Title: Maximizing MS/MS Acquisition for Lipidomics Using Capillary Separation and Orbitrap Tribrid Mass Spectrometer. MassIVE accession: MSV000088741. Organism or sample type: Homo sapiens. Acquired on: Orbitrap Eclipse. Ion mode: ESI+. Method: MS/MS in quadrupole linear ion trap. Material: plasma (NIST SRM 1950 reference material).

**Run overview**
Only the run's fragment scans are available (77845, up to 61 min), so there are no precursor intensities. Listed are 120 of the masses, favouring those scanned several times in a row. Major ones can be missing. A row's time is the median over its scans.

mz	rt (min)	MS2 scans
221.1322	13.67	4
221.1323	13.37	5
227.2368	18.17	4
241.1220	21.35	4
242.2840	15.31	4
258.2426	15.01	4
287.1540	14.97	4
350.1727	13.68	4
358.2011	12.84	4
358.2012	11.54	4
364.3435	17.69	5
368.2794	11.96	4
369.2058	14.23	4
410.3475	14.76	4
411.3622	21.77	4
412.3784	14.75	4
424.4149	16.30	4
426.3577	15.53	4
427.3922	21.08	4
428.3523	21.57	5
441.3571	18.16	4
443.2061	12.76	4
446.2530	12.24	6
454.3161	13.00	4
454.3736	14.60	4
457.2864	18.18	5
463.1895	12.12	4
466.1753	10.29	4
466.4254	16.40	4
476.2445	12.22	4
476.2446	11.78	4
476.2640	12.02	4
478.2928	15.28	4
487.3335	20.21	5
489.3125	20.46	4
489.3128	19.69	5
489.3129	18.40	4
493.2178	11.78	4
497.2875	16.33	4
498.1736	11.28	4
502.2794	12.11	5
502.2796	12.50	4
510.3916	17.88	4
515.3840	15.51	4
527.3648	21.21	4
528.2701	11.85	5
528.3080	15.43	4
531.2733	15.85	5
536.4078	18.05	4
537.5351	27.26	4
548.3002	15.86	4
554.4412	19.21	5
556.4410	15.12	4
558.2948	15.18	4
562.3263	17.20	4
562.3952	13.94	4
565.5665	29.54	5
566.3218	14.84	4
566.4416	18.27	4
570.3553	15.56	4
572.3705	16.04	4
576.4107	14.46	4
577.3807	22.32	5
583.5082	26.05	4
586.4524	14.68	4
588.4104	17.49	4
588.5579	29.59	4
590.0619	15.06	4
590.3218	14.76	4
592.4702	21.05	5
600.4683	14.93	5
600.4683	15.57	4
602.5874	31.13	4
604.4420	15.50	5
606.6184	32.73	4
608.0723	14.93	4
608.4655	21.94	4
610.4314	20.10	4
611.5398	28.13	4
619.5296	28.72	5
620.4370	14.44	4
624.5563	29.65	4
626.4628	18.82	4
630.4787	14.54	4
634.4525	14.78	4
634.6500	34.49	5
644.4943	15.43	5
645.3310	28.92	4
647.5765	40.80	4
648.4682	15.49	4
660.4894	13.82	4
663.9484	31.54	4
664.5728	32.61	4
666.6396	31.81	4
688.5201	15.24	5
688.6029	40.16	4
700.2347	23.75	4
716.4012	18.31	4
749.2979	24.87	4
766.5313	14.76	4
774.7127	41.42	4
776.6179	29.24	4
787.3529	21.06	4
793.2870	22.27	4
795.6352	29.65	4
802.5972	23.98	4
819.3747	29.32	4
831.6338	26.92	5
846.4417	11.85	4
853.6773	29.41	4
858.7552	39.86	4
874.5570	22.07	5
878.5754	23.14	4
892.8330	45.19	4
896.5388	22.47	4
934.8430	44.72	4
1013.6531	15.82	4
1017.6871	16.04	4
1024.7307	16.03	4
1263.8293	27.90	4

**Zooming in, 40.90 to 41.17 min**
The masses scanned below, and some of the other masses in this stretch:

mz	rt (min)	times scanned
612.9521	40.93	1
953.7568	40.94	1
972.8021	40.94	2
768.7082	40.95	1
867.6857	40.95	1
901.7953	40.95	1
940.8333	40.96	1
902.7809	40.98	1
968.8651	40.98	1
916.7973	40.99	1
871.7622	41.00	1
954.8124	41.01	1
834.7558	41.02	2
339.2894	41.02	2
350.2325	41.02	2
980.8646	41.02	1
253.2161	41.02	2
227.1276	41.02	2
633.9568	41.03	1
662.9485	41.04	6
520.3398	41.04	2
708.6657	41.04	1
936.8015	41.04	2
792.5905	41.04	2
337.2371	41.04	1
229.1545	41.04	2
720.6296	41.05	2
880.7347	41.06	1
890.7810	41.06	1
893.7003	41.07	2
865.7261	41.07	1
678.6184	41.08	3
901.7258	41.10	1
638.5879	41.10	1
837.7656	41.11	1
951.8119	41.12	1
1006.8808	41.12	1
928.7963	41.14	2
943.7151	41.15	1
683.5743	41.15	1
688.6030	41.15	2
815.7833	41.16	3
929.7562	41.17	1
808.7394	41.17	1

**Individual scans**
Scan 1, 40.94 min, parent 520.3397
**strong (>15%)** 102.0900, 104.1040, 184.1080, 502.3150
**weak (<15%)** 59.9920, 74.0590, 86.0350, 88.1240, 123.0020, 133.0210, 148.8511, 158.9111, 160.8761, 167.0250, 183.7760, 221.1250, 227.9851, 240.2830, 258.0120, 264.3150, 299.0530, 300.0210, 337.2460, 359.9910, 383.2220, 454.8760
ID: Ion formula probably C26H51NO7P+.

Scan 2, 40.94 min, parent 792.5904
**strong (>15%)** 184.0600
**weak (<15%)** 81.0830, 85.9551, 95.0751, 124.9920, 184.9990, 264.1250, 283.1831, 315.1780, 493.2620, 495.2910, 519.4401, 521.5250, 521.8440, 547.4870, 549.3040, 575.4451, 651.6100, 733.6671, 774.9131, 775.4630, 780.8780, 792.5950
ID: A weak lead: PC 38:4, C46H84NO8P, [M+H-H2O]+. Estimated probability 0.57.
Assigned peaks: 184.0600: C8H10NO4+; 184.9990: C7H6O4P+; 519.4401: C33H59O4+; 792.5950: precursor

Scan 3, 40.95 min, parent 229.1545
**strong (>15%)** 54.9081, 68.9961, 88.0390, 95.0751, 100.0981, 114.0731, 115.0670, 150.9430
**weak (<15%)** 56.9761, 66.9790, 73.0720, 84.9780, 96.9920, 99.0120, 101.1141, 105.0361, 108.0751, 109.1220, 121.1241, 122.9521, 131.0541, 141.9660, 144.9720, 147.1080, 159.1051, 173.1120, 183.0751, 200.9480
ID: Ion formula probably C11H21N2O3+. A better scan would help confirm this.

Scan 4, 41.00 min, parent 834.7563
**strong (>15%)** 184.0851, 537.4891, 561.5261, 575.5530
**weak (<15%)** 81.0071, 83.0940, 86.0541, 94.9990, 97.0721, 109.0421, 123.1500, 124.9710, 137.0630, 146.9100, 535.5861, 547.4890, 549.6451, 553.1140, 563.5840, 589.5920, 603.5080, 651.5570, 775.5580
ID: Ion formula probably C52H100NO6+. A better scan would help confirm this.

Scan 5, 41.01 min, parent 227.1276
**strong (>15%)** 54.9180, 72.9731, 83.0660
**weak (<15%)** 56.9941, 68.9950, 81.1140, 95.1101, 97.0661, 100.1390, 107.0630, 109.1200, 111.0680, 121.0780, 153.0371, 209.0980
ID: Ion formula C12H19O4+; adduct and structure open. A better scan would help confirm this. Much of the strong signal is not assigned to this ion.

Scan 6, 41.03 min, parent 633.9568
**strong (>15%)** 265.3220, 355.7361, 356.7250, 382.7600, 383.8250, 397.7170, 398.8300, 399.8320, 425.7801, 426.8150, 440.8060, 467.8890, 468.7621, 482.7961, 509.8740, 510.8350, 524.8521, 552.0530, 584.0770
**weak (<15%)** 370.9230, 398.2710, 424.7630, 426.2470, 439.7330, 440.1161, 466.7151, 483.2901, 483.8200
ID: Likely inorganic or metal-containing ion. Estimated probability 0.65.

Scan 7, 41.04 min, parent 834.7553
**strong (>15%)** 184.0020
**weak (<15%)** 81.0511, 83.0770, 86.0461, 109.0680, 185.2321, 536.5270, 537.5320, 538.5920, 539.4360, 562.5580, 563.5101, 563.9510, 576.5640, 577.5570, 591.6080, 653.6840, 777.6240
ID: Ion formula probably C52H100NO6+.

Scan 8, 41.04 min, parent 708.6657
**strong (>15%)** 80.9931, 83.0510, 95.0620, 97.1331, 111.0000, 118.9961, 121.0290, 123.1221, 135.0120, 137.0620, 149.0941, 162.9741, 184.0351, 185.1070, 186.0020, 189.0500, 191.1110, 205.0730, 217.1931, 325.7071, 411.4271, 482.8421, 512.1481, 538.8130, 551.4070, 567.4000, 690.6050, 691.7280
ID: Ion formula probably C48H86NO2+. A better scan would help confirm this. Much of the strong signal is not assigned to this ion.

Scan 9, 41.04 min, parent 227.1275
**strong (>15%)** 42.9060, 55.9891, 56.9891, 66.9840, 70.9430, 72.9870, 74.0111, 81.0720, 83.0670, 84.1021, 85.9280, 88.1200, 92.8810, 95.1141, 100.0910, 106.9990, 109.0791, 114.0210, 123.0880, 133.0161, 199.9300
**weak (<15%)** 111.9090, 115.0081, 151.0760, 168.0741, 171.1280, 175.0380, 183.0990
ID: Ion formula C12H19O4+; adduct and structure open. A better scan would help confirm this. Much of the strong signal is not assigned to this ion.

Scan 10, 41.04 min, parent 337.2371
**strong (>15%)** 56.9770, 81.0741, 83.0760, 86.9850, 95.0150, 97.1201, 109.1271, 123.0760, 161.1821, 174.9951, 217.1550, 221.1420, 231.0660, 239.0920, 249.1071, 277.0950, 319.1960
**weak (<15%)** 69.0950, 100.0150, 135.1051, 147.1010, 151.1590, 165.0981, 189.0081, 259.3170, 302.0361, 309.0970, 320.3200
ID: Ion formula probably C20H33O4+. Much of the strong signal is not assigned to this ion.

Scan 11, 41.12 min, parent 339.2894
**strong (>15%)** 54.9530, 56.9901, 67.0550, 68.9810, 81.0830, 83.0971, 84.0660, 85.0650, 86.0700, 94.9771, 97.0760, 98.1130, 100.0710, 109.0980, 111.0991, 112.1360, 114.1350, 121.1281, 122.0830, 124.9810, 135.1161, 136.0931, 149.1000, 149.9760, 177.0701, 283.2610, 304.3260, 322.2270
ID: Ion formula probably C21H39O3+. Much of the strong signal is not assigned to this ion.

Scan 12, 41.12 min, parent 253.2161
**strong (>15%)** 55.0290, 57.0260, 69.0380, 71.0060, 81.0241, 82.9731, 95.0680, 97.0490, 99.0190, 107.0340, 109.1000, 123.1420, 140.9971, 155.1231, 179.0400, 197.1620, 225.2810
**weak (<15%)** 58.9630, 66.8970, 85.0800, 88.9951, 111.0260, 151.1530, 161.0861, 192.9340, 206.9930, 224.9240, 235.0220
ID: Ion formula probably C16H29O2+. Much of the strong signal is not assigned to this ion.

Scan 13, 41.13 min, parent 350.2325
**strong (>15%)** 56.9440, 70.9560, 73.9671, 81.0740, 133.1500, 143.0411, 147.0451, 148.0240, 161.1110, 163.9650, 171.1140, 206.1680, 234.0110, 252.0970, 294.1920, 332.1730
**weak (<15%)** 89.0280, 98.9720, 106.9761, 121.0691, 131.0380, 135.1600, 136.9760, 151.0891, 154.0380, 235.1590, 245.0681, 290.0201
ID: Ion formula probably C20H32NO4+. Much of the strong signal is not assigned to this ion.

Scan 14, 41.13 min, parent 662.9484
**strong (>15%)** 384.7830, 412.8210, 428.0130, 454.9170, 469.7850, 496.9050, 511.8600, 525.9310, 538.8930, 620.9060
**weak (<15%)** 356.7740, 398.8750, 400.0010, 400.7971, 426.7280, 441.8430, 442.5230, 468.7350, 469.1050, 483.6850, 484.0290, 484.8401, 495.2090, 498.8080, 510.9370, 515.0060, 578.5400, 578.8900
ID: Likely inorganic or metal-containing ion. Estimated probability 0.65.

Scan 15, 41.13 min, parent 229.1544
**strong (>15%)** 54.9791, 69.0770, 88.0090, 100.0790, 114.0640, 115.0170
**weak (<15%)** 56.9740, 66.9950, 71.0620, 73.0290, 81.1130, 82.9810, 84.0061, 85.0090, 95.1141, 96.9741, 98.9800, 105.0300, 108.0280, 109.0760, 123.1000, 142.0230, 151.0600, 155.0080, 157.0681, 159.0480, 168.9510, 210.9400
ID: Ion formula probably C11H21N2O3+. A better scan would help confirm this. Much of the strong signal is not assigned to this ion.

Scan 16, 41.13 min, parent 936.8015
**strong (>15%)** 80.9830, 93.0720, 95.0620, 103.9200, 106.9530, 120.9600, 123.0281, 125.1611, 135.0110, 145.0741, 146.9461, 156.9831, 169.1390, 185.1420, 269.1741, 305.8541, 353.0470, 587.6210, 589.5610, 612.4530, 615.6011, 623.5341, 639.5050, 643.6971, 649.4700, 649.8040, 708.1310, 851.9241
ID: Ion formula probably C60H106NO6+. Much of the strong signal is not assigned to this ion.

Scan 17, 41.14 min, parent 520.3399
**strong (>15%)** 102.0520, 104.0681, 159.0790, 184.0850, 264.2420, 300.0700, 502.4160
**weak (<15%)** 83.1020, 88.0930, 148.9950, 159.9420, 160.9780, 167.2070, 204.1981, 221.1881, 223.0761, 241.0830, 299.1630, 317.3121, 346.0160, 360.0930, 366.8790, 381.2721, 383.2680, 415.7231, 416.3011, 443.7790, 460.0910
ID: Ion formula probably C26H51NO7P+. A better scan would help confirm this.

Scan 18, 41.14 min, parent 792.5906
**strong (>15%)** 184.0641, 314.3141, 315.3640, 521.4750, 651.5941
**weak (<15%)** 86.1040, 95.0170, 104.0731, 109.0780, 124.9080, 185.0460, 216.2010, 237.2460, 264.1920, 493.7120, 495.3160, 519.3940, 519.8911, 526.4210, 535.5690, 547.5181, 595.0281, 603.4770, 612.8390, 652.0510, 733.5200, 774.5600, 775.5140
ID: A weak lead: PC 38:4, C46H84NO8P, [M+H-H2O]+. A better scan would help confirm this. Estimated probability 0.69.
Assigned peaks: 519.3940: C32H56O3P+; 651.5941: C44H77NO2+•

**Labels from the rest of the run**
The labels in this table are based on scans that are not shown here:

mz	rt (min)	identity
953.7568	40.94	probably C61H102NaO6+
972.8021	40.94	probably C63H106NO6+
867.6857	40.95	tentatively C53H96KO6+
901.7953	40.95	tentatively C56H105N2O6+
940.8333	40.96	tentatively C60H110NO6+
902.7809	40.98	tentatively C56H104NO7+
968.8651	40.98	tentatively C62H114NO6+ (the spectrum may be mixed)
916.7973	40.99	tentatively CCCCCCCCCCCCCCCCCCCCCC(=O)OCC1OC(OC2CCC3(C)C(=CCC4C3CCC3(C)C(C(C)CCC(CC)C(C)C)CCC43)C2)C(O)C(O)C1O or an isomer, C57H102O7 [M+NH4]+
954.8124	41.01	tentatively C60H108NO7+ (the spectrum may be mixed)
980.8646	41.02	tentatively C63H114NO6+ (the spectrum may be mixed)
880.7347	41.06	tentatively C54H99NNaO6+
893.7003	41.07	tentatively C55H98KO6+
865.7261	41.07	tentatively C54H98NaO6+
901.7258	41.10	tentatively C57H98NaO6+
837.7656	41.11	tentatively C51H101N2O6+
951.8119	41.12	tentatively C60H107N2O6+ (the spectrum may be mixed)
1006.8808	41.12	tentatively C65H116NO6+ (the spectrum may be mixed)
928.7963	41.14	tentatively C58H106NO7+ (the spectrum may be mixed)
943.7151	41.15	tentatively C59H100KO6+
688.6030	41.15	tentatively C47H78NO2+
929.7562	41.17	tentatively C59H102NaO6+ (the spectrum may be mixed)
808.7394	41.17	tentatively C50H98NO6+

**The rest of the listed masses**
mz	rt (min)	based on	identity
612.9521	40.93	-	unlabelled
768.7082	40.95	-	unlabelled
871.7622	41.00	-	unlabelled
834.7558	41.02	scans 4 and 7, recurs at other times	tentatively C52H100NO6+ (perhaps background, or a peak's tail)
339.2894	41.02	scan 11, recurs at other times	tentatively C21H39O3+ (the spectrum may be mixed) (perhaps background, or a peak's tail)
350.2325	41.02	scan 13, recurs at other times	tentatively C20H32NO4+ (the spectrum may be mixed) (perhaps background, or a peak's tail)
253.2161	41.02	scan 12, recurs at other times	tentatively C16H29O2+ (the spectrum may be mixed) (perhaps background, or a peak's tail)
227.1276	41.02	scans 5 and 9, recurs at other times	probably C12H19O4+ (the spectrum may be mixed) (perhaps background, or a peak's tail)
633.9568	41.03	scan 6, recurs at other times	probably an inorganic or metal-containing ion (perhaps background, or a peak's tail)
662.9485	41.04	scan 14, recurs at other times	probably an inorganic or metal-containing ion (perhaps background, or a peak's tail)
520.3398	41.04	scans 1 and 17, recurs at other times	tentatively C26H51NO7P+ (perhaps background, or a peak's tail)
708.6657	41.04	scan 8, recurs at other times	tentatively C48H86NO2+ (the spectrum may be mixed) (perhaps background, or a peak's tail)
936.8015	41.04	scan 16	tentatively C60H106NO6+ (the spectrum may be mixed)
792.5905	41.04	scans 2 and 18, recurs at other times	tentatively PC 38:4, C46H84NO8P [M+H-H2O]+ (perhaps background, or a peak's tail)
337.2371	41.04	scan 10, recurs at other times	tentatively C20H33O4+ (the spectrum may be mixed) (perhaps background, or a peak's tail)
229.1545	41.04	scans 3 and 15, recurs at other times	tentatively C11H21N2O3+ (perhaps background, or a peak's tail)
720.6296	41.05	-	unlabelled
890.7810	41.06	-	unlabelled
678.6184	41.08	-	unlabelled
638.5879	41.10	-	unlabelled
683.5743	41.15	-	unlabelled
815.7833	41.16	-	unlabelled